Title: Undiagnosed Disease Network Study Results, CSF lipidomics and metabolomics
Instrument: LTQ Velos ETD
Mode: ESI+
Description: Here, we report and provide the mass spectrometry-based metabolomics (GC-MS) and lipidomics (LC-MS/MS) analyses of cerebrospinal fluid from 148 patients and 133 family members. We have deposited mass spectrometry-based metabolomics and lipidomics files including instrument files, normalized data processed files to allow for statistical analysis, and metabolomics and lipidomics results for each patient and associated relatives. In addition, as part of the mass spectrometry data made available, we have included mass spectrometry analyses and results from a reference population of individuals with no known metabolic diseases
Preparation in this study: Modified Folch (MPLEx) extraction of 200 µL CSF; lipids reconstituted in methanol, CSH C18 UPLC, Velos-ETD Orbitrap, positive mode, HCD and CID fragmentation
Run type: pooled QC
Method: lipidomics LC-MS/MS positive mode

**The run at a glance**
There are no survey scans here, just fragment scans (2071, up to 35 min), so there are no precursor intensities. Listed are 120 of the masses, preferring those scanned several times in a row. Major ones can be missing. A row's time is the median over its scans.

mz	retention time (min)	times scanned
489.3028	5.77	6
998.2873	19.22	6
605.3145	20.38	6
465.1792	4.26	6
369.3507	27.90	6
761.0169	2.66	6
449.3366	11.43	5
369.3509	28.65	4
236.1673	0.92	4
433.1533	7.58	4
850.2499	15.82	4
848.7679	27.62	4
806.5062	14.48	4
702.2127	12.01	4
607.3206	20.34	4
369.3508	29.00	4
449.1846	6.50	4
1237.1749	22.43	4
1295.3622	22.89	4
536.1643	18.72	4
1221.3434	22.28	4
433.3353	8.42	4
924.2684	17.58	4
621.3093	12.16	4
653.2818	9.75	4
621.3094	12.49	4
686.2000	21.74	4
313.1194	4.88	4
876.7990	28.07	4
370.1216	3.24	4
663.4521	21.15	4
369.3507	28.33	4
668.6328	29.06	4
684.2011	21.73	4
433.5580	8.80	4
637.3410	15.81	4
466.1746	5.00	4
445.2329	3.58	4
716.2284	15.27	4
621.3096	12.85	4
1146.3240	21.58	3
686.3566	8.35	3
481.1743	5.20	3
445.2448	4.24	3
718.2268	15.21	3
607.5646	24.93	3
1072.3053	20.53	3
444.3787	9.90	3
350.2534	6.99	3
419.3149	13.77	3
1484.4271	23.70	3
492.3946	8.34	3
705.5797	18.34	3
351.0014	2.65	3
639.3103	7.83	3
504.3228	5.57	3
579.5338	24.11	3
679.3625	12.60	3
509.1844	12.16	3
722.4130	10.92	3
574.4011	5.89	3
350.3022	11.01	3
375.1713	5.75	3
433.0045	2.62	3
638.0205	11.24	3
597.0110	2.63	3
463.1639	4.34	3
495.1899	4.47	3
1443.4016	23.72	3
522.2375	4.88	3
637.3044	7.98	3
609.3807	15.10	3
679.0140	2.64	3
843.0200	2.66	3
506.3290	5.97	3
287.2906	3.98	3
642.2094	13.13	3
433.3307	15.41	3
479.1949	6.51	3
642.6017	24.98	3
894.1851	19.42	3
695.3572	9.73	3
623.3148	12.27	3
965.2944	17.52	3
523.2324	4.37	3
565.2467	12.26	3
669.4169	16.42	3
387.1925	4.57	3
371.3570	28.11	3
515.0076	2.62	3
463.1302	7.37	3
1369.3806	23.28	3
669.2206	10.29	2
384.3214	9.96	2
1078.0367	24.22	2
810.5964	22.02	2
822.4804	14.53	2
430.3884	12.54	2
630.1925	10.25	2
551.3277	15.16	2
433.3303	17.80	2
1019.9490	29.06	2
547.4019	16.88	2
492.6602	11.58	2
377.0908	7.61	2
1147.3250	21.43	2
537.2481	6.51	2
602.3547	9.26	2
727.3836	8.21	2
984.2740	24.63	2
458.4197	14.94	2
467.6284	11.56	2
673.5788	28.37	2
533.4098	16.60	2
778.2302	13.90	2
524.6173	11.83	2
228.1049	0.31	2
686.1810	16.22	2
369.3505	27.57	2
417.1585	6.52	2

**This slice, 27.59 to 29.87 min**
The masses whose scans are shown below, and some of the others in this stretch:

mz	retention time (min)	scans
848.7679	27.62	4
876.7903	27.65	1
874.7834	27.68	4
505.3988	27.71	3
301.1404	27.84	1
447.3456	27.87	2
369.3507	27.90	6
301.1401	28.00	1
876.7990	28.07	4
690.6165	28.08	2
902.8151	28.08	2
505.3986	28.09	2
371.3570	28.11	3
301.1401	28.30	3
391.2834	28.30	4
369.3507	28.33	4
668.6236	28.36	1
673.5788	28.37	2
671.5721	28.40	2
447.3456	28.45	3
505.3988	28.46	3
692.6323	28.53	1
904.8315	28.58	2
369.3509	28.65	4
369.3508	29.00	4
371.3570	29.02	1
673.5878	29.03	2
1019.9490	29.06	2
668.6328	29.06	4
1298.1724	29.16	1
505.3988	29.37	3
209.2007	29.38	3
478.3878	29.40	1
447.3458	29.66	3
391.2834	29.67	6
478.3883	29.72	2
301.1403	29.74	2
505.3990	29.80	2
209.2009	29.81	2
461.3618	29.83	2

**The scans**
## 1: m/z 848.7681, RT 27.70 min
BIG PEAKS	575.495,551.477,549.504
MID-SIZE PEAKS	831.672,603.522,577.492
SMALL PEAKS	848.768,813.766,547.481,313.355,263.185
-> Ion formula C53H102NO6+; adduct and structure open.

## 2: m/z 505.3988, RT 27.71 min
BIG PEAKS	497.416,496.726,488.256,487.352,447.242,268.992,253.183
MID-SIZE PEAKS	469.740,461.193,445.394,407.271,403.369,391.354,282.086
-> Ion formula probably C30H53N2O4+. A better scan would help confirm this. Some main peaks are unassigned, so the spectrum may be mixed.

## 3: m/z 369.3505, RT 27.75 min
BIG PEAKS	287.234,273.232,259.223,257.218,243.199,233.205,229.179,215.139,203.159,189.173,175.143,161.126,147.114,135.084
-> Ion formula probably C27H45+. A better scan would help confirm this. Some main peaks are unassigned, so the spectrum may be mixed.

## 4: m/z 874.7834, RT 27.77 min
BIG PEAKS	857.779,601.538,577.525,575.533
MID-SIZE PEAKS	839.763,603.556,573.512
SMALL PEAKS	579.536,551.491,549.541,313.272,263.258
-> Ion formula probably C55H104NO6+.

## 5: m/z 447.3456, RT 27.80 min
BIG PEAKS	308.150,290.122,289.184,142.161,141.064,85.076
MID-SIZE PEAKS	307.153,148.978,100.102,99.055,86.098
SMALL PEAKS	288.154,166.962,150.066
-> Ion formula C28H47O4+; adduct and structure open. A better scan would help confirm this. Some main peaks are unassigned, so the spectrum may be mixed.

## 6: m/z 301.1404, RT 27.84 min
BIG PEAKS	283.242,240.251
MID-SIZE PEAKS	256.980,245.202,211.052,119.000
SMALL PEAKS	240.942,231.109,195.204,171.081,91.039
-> Ion formula probably C16H22NaO4+. A better scan would help confirm this.

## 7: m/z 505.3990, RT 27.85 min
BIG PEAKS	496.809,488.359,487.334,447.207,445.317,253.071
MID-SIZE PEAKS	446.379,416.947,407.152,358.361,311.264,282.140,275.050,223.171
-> Ion formula probably C30H53N2O4+. A better scan would help confirm this.

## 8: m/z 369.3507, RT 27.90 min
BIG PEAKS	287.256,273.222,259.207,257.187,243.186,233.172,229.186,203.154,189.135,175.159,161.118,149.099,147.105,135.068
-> Ion formula C27H45+; adduct and structure open. A better scan would help confirm this. Some main peaks are unassigned, so the spectrum may be mixed.

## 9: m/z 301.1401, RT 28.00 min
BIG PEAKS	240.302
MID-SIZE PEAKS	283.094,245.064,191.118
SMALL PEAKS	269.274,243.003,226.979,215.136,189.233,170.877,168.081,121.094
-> Ion formula C16H22NaO4+; adduct and structure open. Another ion of the same compound would help confirm this.

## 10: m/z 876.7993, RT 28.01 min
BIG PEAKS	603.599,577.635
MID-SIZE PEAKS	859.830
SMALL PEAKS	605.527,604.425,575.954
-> Ion formula probably C55H106NO6+. A better scan would help confirm this.

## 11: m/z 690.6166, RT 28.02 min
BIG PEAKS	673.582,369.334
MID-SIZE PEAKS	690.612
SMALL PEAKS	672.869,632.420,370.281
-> Ion formula probably C47H80NO2+. A better scan would help confirm this. Some main peaks are unassigned, so the spectrum may be mixed.

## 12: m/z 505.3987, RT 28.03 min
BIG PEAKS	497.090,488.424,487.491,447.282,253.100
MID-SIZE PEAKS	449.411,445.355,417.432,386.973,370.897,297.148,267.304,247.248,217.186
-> Ion formula probably C30H53N2O4+. A better scan would help confirm this. Some main peaks are unassigned, so the spectrum may be mixed.

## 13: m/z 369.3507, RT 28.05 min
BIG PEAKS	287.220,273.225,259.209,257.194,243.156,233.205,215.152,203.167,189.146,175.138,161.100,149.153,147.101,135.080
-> Ion formula C27H45+; adduct and structure open. A better scan would help confirm this. Some main peaks are unassigned, so the spectrum may be mixed.

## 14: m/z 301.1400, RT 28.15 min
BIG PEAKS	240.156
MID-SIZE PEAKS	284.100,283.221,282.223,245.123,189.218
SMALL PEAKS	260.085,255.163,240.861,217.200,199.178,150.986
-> Ion formula C16H22NaO4+; adduct and structure open. Another ion of the same compound would help confirm this.

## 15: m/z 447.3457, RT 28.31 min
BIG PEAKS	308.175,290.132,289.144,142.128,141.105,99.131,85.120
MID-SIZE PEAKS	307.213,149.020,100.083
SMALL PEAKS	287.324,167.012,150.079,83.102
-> Ion formula probably C28H47O4+. A better scan would help confirm this. Some main peaks are unassigned, so the spectrum may be mixed.

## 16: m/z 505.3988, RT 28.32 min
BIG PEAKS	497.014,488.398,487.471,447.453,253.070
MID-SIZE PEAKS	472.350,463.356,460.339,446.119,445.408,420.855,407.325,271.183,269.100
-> Ion formula probably C30H53N2O4+. A better scan would help confirm this.

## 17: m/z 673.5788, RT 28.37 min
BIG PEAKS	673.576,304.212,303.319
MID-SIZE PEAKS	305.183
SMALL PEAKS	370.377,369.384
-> Ion formula C45H76NaO2+; adduct and structure open. What was isolated is the M+2 isotope of that ion.

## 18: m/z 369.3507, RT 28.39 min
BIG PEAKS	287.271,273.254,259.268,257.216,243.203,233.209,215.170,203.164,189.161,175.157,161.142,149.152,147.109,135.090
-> Ion formula C27H45+; adduct and structure open. A better scan would help confirm this. Some main peaks are unassigned, so the spectrum may be mixed.

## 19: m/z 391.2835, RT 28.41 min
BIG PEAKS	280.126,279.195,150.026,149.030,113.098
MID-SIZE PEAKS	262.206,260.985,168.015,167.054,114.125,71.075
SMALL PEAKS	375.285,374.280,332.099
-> Ion formula probably C24H39O4+. Some main peaks are unassigned, so the spectrum may be mixed.

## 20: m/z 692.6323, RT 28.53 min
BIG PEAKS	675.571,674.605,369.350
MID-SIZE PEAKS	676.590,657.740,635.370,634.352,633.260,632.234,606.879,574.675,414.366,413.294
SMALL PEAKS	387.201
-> Fragments are those of a cholesteryl ester. Mass fits CE 20:3, C47H78O2, as [M+NH4]+.

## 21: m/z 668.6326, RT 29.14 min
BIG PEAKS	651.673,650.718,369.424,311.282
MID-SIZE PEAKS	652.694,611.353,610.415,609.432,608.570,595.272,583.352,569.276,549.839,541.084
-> Ion formula probably C45H82NO2+.

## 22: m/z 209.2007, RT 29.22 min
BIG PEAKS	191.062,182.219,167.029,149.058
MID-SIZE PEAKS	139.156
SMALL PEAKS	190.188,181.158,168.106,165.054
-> Ion formula C13H25N2+; adduct and structure open. A better scan would help confirm this. Some main peaks are unassigned, so the spectrum may be mixed.

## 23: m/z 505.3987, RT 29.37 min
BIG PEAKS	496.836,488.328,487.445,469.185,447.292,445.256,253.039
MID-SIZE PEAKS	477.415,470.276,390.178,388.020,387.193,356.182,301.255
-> Ion formula probably C30H53N2O4+. A better scan would help confirm this. Some main peaks are unassigned, so the spectrum may be mixed.

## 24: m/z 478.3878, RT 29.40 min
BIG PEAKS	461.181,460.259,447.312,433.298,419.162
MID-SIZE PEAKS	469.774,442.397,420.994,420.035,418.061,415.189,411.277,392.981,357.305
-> Ion formula probably C29H52NO4+. A better scan would help confirm this. Some main peaks are unassigned, so the spectrum may be mixed.

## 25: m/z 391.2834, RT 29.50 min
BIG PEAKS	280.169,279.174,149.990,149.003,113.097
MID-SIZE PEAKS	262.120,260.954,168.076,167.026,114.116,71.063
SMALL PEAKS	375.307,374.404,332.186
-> Ion formula probably C24H39O4+. Some main peaks are unassigned, so the spectrum may be mixed.

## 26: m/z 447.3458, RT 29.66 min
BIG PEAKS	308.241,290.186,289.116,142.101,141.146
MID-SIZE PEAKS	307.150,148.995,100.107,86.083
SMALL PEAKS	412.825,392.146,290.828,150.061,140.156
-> Ion formula probably C28H47O4+. Some main peaks are unassigned, so the spectrum may be mixed.

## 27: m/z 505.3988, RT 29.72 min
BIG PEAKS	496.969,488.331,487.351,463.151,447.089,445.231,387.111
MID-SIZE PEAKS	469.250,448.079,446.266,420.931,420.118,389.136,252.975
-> Ion formula probably C30H53N2O4+. A better scan would help confirm this. Some main peaks are unassigned, so the spectrum may be mixed.

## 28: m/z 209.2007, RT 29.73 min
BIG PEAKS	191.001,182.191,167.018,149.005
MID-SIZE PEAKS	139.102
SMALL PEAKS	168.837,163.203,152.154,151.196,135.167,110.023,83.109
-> Ion formula C13H25N2+; adduct and structure open. A better scan would help confirm this. Some main peaks are unassigned, so the spectrum may be mixed.

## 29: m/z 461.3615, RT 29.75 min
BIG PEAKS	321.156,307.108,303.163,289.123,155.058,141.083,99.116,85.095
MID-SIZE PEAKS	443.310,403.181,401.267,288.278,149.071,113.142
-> Ion formula probably C29H49O4+. Another ion of the same compound would help confirm this. Some main peaks are unassigned, so the spectrum may be mixed.

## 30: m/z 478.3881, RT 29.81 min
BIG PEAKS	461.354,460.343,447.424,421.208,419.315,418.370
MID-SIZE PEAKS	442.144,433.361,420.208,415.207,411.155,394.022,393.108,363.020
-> Ion formula probably C29H52NO4+. Some main peaks are unassigned, so the spectrum may be mixed.

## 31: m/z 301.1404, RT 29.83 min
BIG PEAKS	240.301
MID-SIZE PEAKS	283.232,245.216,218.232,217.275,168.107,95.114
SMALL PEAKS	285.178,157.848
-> Ion formula C16H22NaO4+; adduct and structure open. Another ion of the same compound would help confirm this.

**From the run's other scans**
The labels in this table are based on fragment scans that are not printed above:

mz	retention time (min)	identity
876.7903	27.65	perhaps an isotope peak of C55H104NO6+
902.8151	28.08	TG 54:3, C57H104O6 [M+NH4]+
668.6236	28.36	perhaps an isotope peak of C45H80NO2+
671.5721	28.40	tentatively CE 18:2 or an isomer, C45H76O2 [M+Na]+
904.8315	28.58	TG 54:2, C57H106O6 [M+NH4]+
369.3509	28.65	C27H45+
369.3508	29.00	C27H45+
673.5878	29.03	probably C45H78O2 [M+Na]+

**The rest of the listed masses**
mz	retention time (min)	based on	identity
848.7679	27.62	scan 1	probably C53H102NO6+
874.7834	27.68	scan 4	tentatively C55H104NO6+
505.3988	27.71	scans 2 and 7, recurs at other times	tentatively C30H53N2O4+ (the spectrum may be mixed) (perhaps background, or a peak's tail)
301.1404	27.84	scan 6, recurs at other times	tentatively C16H22NaO4+ (perhaps background, or a peak's tail)
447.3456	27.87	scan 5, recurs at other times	probably C28H47O4+ (the spectrum may be mixed) (perhaps background, or a peak's tail)
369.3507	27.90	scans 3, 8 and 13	tentatively C27H45+ (the spectrum may be mixed)
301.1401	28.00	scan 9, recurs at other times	probably C16H22NaO4+ (perhaps background, or a peak's tail)
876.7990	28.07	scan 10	tentatively C55H106NO6+
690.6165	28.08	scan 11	tentatively C47H80NO2+ (the spectrum may be mixed)
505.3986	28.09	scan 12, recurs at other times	tentatively C30H53N2O4+ (the spectrum may be mixed) (perhaps background, or a peak's tail)
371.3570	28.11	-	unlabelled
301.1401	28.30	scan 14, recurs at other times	probably C16H22NaO4+ (perhaps background, or a peak's tail)
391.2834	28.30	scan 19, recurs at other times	tentatively C24H39O4+ (the spectrum may be mixed) (perhaps background, or a peak's tail)
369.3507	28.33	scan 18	probably C27H45+ (the spectrum may be mixed)
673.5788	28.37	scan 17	perhaps an isotope peak of C45H76NaO2+
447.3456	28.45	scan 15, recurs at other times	tentatively C28H47O4+ (the spectrum may be mixed) (perhaps background, or a peak's tail)
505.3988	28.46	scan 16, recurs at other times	tentatively C30H53N2O4+ (perhaps background, or a peak's tail)
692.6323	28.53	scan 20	CE 20:3, C47H78O2 [M+NH4]+
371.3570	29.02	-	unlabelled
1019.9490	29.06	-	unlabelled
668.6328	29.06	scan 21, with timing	probably [M+NH4]+ of the molecule that gives 673.5878 (C45H78O2)
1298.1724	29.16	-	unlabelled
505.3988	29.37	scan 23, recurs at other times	tentatively C30H53N2O4+ (the spectrum may be mixed) (perhaps background, or a peak's tail)
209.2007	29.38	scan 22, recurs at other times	probably C13H25N2+ (the spectrum may be mixed) (perhaps background, or a peak's tail)
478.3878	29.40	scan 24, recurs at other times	tentatively C29H52NO4+ (the spectrum may be mixed) (perhaps background, or a peak's tail)
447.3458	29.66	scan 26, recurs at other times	tentatively C28H47O4+ (the spectrum may be mixed) (perhaps background, or a peak's tail)
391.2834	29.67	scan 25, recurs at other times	tentatively C24H39O4+ (the spectrum may be mixed) (perhaps background, or a peak's tail)
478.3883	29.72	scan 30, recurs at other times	tentatively C29H52NO4+ (the spectrum may be mixed) (perhaps background, or a peak's tail)
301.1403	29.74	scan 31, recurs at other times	probably C16H22NaO4+ (perhaps background, or a peak's tail)
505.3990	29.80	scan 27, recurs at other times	tentatively C30H53N2O4+ (the spectrum may be mixed) (perhaps background, or a peak's tail)
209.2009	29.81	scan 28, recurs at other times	probably C13H25N2+ (the spectrum may be mixed) (perhaps background, or a peak's tail)
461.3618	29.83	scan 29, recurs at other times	tentatively C29H49O4+ (the spectrum may be mixed) (perhaps background, or a peak's tail)

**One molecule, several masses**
- At 29.03 min, 2 masses probably come from one molecule, C45H78O2: 673.5878 [M+Na]+ and 668.6328 [M+NH4]+.